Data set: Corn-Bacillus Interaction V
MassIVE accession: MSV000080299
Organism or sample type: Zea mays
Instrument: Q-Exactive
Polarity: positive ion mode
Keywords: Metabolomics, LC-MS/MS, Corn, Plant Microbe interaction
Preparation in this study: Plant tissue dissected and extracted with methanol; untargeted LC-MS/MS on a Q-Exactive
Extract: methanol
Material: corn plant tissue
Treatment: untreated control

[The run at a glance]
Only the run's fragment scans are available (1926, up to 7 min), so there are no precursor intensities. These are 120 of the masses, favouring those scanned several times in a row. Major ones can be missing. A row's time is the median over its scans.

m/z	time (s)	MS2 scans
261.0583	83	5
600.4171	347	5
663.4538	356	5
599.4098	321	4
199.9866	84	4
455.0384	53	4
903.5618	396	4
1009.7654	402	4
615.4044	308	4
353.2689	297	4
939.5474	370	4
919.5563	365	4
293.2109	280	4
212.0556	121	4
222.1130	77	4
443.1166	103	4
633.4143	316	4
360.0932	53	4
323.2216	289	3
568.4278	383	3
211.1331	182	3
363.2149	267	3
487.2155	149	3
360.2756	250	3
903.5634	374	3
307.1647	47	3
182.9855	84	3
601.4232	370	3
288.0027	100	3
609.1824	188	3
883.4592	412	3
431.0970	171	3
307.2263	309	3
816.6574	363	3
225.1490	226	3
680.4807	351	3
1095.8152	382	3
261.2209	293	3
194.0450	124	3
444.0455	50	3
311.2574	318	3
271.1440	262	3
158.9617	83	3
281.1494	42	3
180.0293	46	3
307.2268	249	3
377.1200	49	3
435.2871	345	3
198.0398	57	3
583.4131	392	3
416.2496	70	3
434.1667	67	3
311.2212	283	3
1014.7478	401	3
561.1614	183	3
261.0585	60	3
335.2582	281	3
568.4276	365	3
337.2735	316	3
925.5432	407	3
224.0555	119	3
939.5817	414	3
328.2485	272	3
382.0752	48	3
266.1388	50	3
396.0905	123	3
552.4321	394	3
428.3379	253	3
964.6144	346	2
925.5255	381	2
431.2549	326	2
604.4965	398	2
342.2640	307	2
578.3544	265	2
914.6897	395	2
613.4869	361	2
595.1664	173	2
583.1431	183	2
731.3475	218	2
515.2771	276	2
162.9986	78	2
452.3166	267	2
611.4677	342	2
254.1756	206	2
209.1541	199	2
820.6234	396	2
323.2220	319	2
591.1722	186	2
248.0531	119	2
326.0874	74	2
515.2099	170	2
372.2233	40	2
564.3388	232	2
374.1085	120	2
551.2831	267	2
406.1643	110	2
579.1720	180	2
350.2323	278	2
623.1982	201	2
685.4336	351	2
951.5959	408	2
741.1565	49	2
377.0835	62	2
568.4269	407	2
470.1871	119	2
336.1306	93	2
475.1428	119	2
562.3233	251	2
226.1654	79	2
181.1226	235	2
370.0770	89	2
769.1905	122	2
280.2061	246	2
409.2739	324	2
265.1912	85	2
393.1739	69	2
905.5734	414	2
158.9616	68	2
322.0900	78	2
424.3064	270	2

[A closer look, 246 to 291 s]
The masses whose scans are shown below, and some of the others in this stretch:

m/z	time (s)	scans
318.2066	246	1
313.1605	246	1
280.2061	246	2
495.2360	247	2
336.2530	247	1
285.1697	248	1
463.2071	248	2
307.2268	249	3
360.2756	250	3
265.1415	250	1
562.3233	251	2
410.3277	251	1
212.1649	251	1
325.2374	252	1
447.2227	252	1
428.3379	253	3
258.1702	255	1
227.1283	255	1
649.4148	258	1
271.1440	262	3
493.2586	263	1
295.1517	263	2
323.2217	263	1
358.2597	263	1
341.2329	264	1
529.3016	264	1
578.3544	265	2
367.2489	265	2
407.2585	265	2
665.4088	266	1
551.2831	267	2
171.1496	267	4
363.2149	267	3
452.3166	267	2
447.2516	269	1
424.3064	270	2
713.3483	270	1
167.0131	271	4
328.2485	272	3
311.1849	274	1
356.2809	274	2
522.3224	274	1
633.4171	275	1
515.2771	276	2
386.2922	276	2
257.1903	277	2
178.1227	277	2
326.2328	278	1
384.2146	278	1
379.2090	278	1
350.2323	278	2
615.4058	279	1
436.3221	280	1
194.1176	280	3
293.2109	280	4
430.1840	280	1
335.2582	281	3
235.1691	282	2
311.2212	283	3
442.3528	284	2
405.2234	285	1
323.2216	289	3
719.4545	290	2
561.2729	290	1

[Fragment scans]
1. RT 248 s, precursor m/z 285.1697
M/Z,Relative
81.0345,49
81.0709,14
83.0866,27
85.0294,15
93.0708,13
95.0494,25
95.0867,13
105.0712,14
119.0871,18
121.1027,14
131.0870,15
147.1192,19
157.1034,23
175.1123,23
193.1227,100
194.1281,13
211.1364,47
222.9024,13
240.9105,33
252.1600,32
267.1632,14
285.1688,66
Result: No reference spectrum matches. No confident formula. Fragments with one fitting formula: 95.0494 C6H7O+, 93.0708 C7H9+.

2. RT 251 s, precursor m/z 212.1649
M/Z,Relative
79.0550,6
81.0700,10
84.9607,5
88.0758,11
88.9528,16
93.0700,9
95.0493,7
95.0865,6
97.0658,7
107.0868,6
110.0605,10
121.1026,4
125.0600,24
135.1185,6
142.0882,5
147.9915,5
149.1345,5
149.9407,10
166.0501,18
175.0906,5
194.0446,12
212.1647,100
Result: The ion is C12H22NO2+.

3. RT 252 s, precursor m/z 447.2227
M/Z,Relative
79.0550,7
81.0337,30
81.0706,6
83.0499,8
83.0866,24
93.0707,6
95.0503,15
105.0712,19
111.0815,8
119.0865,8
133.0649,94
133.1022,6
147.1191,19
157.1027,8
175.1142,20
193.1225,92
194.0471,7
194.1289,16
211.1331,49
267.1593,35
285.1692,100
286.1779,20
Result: Ion formula probably C21H35O10+.
Annotated peaks:
  79.0550: C6H7+
  81.0337: C5H5O+
  81.0706: C6H9+
  83.0499: C5H7O+
  83.0866: C6H11+
  93.0707: C7H9+
  111.0815: C7H11O+
  119.0865: C9H11+
  133.0649: C9H9O+
  133.1022: C10H13+
  193.1225: C12H17O2+
  211.1331: C12H19O3+
  267.1593: C15H23O4+
  285.1692: C15H25O5+

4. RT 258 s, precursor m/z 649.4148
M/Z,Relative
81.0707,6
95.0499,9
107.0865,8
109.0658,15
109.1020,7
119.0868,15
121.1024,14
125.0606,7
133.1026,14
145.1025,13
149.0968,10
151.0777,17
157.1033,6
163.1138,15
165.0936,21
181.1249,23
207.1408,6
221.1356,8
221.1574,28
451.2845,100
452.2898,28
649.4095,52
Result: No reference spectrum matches. No confident formula. Fragments with one fitting formula: 149.0968 C10H13O+, 125.0606 C7H9O2+, 109.1020 C8H13+, 95.0499 C6H7O+, 81.0707 C6H9+.

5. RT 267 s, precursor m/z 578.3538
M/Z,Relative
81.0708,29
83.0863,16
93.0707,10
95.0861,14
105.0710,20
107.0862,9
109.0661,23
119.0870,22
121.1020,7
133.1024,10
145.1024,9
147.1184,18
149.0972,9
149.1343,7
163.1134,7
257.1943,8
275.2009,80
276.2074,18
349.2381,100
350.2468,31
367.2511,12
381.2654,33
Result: Ion C28H52NO11+, likely [M+NH4]+ of C28H48O11; structure open.
Annotated peaks:
  81.0708: C6H9+
  83.0863: C6H11+
  93.0707: C7H9+
  95.0861: C7H11+
  105.0710: C8H9+
  107.0862: C8H11+
  275.2009: C18H27O2+
  276.2074: C18H28O2+•
  350.2468: C21H34O4+•
  381.2654: C22H37O5+

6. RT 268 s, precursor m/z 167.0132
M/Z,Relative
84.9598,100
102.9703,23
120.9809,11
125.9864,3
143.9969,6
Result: Likely inorganic or metal-containing ion.

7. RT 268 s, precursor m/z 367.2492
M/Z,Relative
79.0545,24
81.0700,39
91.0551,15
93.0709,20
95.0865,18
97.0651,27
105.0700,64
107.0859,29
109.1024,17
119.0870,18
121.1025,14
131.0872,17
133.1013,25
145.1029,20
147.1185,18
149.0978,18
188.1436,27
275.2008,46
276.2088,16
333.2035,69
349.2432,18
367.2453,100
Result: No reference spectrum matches. No confident formula. Fragments with one fitting formula: 133.1013 C10H13+, 107.0859 C8H11+, 105.0700 C8H9+, 97.0651 C6H9O+, 95.0865 C7H11+, 91.0551 C7H7+, 81.0700 C6H9+, 79.0545 C6H7+.

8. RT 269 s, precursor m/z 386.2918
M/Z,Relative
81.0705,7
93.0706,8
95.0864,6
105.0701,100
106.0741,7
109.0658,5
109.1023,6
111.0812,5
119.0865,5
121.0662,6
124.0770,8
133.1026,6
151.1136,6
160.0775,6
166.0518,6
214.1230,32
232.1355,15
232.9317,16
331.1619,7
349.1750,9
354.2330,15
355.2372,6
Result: Ion formula probably C21H40NO5+. A better scan would help confirm this.
Annotated peaks:
  81.0705: C6H9+
  93.0706: C7H9+
  95.0864: C7H11+
  105.0701: C8H9+
  109.0658: C7H9O+
  111.0812: C7H11O+
  119.0865: C9H11+

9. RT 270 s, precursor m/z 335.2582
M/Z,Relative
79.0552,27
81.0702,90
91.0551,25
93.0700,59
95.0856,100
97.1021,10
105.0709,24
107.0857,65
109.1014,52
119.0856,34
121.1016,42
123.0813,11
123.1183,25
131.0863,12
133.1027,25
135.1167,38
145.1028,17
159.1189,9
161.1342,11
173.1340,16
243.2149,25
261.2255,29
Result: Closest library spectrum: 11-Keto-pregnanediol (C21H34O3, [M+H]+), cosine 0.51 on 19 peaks; too weak to name it. Formula candidates: C21H35O3+, score 0.68. Under C21H35O3+: assigned ions: 135.1167 C10H15+, 131.0863 C10H11+, 123.0813 C8H11O+, 119.0856 C9H11+, 109.1014 C8H13+, 107.0857 C8H11+, 105.0709 C8H9+, 97.1021 C7H13+, 95.0856 C7H11+, 93.0700 C7H9+, 91.0551 C7H7+, 81.0702 C6H9+, 79.0552 C6H7+.

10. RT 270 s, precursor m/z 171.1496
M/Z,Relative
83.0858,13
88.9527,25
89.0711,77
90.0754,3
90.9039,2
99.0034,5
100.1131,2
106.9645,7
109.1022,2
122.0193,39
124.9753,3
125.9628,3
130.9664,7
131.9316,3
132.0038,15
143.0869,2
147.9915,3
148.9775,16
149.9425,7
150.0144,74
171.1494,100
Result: Ion formula probably C9H19N2O+. The call may need more than this one scan.

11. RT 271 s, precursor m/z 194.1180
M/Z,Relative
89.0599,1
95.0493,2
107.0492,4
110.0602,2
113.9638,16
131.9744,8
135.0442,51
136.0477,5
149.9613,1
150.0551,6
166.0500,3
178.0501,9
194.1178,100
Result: Ion C11H16NO2+, likely [M+H]+ of C11H15NO2; structure open.
Annotated peaks:
  107.0492: C7H7O+ (loss of C4H9NO)
  110.0602: C6H8NO+ (loss of C5H8O)
  135.0442: C8H7O2+ (loss of C3H9N)
  150.0551: C8H8NO2+ (loss of C3H8)
  194.1178: C11H16NO2+ precursor

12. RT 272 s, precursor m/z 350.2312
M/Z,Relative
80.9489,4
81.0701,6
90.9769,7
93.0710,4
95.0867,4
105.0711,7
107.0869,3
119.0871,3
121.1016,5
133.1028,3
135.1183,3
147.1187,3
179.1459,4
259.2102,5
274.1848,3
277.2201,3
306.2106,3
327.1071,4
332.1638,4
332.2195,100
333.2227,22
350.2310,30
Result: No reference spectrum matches. No confident formula. Losses from the precursor: H2O to 332.2195. Fragments with one fitting formula: 81.0701 C6H9+.

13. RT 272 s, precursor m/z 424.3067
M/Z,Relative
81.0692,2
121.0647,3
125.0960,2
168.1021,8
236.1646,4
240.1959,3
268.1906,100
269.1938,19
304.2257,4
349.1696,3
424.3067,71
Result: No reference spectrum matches. Formula candidates: C24H42NO5+, score 0.82. Under C24H42NO5+: peaks explained: 268.1906 C15H26NO3+, 168.1021 C9H14NO2+.

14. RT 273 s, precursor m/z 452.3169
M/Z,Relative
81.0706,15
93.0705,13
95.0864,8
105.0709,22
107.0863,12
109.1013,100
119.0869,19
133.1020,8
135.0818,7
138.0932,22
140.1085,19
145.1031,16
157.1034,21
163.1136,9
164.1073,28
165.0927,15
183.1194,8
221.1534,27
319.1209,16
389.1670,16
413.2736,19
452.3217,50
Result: Ion formula probably C29H42NO3+.
Annotated peaks:
  81.0706: C6H9+
  93.0705: C7H9+
  95.0864: C7H11+
  105.0709: C8H9+
  107.0863: C8H11+
  109.1013: C8H13+
  133.1020: C10H13+
  164.1073: C10H14NO+
  221.1534: C14H21O2+
  452.3217: C29H42NO3+ precursor

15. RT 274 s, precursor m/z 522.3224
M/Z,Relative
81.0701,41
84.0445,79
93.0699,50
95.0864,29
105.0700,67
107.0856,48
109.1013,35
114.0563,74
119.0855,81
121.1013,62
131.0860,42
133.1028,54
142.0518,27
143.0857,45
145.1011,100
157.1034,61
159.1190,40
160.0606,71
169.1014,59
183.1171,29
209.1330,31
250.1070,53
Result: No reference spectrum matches. Formula candidates: C32H44NO5+, score 0.49. Fragments with one fitting formula: 169.1014 C13H13+, 145.1011 C11H13+, 143.0857 C11H11+, 131.0860 C10H11+, 119.0855 C9H11+, 109.1013 C8H13+, 107.0856 C8H11+, 105.0700 C8H9+, 95.0864 C7H11+, 93.0699 C7H9+, 84.0445 C4H6NO+, 81.0701 C6H9+.

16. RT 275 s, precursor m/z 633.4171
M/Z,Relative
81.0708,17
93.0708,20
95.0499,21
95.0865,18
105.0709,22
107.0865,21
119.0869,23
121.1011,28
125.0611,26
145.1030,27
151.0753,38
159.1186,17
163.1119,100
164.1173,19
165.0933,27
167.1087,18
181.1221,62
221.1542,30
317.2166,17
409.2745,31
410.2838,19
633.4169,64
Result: Ion formula probably C40H57O6+.
Annotated peaks:
  81.0708: C6H9+
  93.0708: C7H9+
  95.0499: C6H7O+
  95.0865: C7H11+
  105.0709: C8H9+
  107.0865: C8H11+
  151.0753: C9H11O2+
  163.1119: C11H15O+
  181.1221: C11H17O2+
  221.1542: C14H21O2+
  409.2745: C27H37O3+
  410.2838: C27H38O3+•
  633.4169: C40H57O6+ precursor

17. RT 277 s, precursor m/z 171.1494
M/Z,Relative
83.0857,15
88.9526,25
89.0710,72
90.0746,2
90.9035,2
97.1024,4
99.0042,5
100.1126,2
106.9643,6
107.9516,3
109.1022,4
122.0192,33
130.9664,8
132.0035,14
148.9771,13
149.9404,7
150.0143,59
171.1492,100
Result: Ion formula probably C9H19N2O+. The call may need more than this one scan.

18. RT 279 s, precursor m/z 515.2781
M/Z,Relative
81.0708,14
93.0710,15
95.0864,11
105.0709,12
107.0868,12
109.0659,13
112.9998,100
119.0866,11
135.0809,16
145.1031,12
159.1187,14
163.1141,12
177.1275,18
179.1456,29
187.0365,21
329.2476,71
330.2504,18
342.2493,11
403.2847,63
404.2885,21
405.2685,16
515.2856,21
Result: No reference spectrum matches. No confident formula. Fragments with one fitting formula: 135.0809 C9H11O+, 95.0864 C7H11+, 81.0708 C6H9+.

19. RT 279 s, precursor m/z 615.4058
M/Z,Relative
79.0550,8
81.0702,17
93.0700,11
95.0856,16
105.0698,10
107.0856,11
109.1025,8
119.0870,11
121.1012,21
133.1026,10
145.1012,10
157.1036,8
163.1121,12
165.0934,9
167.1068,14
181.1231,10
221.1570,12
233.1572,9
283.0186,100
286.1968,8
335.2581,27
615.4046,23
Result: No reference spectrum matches. No confident formula. Fragments with one fitting formula: 163.1121 C11H15O+, 145.1012 C11H13+, 107.0856 C8H11+, 105.0698 C8H9+, 95.0856 C7H11+, 93.0700 C7H9+, 81.0702 C6H9+, 79.0550 C6H7+.

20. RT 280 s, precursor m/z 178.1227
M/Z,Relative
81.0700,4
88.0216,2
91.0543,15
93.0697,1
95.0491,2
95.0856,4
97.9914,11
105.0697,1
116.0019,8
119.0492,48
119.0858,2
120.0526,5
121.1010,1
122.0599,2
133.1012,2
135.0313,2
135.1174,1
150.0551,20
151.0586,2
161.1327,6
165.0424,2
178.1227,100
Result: The ion is C11H16NO+.
Annotated peaks:
  81.0700: C6H9+ (loss of C5H7NO)
  91.0543: C7H7+ (loss of C4H9NO)
  95.0856: C7H11+ (loss of C4H5NO)
  119.0492: C8H7O+ (loss of C3H9N)
  119.0858: C9H11+ (loss of C2H5NO)
  122.0599: C7H8NO+ (loss of C4H8)
  178.1227: C11H16NO+ precursor

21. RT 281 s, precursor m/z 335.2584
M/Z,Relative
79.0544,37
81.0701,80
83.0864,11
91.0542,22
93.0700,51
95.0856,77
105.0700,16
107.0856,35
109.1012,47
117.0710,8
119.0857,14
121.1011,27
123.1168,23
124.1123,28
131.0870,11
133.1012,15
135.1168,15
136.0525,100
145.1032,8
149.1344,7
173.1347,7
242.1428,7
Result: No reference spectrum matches. No confident formula. Fragments with one fitting formula: 135.1168 C10H15+, 133.1012 C10H13+, 124.1123 C8H14N+, 123.1168 C9H15+, 119.0857 C9H11+, 109.1012 C8H13+, 107.0856 C8H11+, 105.0700 C8H9+, 95.0856 C7H11+, 93.0700 C7H9+, 91.0542 C7H7+, 83.0864 C6H11+, 81.0701 C6H9+, 79.0544 C6H7+.

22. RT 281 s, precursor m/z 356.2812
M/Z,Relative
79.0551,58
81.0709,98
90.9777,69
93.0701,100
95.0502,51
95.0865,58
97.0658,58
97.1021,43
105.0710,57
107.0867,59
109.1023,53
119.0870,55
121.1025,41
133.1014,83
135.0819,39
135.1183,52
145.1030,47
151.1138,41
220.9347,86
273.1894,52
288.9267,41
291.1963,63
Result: Ion formula probably C20H38NO4+. A better scan would help confirm this.

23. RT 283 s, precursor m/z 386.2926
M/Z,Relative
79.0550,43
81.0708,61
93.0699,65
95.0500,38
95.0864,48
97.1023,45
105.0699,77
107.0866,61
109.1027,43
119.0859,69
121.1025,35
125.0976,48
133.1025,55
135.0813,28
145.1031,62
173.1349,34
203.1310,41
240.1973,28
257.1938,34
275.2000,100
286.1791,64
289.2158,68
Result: Ion formula probably C21H40NO5+. A better scan would help confirm this.
Annotated peaks:
  79.0550: C6H7+
  81.0708: C6H9+
  93.0699: C7H9+
  95.0500: C6H7O+
  95.0864: C7H11+
  105.0699: C8H9+
  107.0866: C8H11+
  119.0859: C9H11+
  135.0813: C9H11O+
  203.1310: C13H17NO+•
  275.2000: C18H27O2+
  289.2158: C19H29O2+
Chance of each structure for C21H36O5 [M+NH4]+:
  Carboprost, CCCCCC(C)(O)C=CC1C(O)CC(O)C1CC=CCCCC(=O)O, p=0.19
  none of these, p=0.81

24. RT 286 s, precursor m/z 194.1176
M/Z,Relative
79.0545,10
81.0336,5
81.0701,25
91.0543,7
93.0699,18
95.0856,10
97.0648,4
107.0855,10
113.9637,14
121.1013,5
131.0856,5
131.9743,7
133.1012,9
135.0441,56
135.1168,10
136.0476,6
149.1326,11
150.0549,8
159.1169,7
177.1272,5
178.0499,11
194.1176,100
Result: Ion C11H16NO2+, likely [M+H]+ of C11H15NO2; structure open.
Annotated peaks:
  79.0545: C6H7+
  81.0336: C5H5O+
  81.0701: C6H9+
  91.0543: C7H7+
  93.0699: C7H9+
  95.0856: C7H11+ (loss of C4H5NO2)
  97.0648: C6H9O+ (loss of C5H7NO)
  107.0855: C8H11+ (loss of C3H5NO2)
  131.0856: C10H11+ (loss of CH5NO2)
  133.1012: C10H13+ (loss of CH3NO2)
  135.0441: C8H7O2+ (loss of C3H9N)
  135.1168: C10H15+ (loss of CHNO2)
  150.0549: C8H8NO2+ (loss of C3H8)
  194.1176: C11H16NO2+ precursor

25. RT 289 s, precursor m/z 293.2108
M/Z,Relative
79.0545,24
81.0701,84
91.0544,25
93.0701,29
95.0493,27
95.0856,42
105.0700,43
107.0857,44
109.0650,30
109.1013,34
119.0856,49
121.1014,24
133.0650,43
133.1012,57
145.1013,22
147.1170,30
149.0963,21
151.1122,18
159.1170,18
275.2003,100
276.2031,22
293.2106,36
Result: The ion is C18H29O3+. Class: Fatty Acyls.
Annotated peaks:
  79.0545: C6H7+
  81.0701: C6H9+
  91.0544: C7H7+
  93.0701: C7H9+
  95.0493: C6H7O+
  95.0856: C7H11+
  105.0700: C8H9+
  107.0857: C8H11+
  109.0650: C7H9O+
  109.1013: C8H13+
  119.0856: C9H11+
  133.0650: C9H9O+
  133.1012: C10H13+
  145.1013: C11H13+
  147.1170: C11H15+
  149.0963: C10H13O+
  151.1122: C10H15O+
  159.1170: C12H15+
  275.2003: C18H27O2+ (loss of H2O)
  293.2106: C18H29O3+ precursor

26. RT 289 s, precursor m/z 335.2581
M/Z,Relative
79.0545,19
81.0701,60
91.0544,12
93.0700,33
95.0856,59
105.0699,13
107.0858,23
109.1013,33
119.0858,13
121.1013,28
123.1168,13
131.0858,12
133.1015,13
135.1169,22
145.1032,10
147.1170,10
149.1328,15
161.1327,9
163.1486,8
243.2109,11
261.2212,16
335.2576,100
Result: Tentatively the lipid MG 18:3 (C21H36O4, [M+H-H2O]+).
Annotated peaks:
  79.0545: C6H7+
  81.0701: C6H9+
  91.0544: C7H7+
  93.0700: C7H9+
  95.0856: C7H11+
  105.0699: C8H9+
  107.0858: C8H11+
  109.1013: C8H13+
  119.0858: C9H11+
  123.1168: C9H15+
  131.0858: C10H11+
  133.1015: C10H13+
  135.1169: C10H15+
  147.1170: C11H15+
  149.1328: C11H17+
  161.1327: C12H17+
  163.1486: C12H19+
  243.2109: C18H27+ (loss of C3H8O3)
  261.2212: C18H29O+ (loss of C3H6O2)
  335.2576: C21H35O3+ precursor

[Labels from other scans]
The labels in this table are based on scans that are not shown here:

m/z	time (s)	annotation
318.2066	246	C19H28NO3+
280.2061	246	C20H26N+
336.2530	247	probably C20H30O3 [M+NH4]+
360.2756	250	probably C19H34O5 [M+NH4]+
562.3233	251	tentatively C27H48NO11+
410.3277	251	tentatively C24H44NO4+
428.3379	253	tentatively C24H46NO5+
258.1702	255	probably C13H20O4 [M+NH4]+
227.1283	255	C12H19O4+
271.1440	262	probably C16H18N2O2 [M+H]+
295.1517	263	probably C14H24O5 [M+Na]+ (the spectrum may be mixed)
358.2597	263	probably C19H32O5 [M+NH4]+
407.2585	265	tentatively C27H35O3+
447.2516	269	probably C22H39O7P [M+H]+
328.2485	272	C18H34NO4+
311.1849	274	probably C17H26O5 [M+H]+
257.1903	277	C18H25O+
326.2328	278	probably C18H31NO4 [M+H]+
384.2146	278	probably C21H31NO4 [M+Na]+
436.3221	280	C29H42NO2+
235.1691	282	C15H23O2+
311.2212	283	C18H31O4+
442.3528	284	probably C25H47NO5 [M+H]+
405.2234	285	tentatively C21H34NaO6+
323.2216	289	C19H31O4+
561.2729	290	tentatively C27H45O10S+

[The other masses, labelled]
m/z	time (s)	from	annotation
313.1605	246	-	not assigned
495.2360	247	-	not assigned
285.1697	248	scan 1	not assigned
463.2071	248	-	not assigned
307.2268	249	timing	probably [M+H-2H2O]+ of the molecule that gives 360.2756 (C19H34O5)
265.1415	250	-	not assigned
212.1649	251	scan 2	probably C12H22NO2+
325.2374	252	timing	probably [M+H-H2O]+ of the molecule that gives 360.2756 (C19H34O5)
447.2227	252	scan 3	tentatively C21H35O10+
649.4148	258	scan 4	not assigned
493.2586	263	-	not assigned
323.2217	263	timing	probably [M+H-H2O]+ of the molecule that gives 358.2597 (C19H32O5)
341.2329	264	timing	probably [M+H]+ of the molecule that gives 358.2597 (C19H32O5)
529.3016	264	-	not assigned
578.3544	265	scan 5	probably C28H48O11 [M+NH4]+
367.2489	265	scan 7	not assigned
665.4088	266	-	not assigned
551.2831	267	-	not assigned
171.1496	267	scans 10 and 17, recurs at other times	tentatively C9H19N2O+ (perhaps background, or a peak's tail)
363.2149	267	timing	probably [M+Na]+ of the molecule that gives 358.2597 (C19H32O5)
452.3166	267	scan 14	tentatively C29H42NO3+
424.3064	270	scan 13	not assigned
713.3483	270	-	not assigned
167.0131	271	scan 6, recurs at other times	probably an inorganic or metal-containing ion (perhaps background, or a peak's tail)
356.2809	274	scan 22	tentatively C20H38NO4+
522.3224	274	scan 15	not assigned
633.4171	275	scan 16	tentatively C40H57O6+
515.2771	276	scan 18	not assigned
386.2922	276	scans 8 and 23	tentatively C21H40NO5+
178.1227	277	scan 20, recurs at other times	C11H16NO+ (perhaps background, or a peak's tail)
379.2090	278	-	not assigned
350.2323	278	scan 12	not assigned
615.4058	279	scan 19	not assigned
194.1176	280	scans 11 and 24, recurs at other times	probably C11H15NO2 [M+H]+ (perhaps background, or a peak's tail)
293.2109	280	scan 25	C18H29O3+
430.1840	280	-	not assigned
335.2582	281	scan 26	tentatively MG 18:3, C21H36O4 [M+H-H2O]+
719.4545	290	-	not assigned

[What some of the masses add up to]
- At 250 s, 3 masses probably come from one molecule, C19H34O5: 360.2756 [M+NH4]+, 325.2374 [M+H-H2O]+ and 307.2268 [M+H-2H2O]+.
- At 263 s, 4 masses probably come from one molecule, C19H32O5: 358.2597 [M+NH4]+, 341.2329 [M+H]+, 363.2149 [M+Na]+ and 323.2217 [M+H-H2O]+.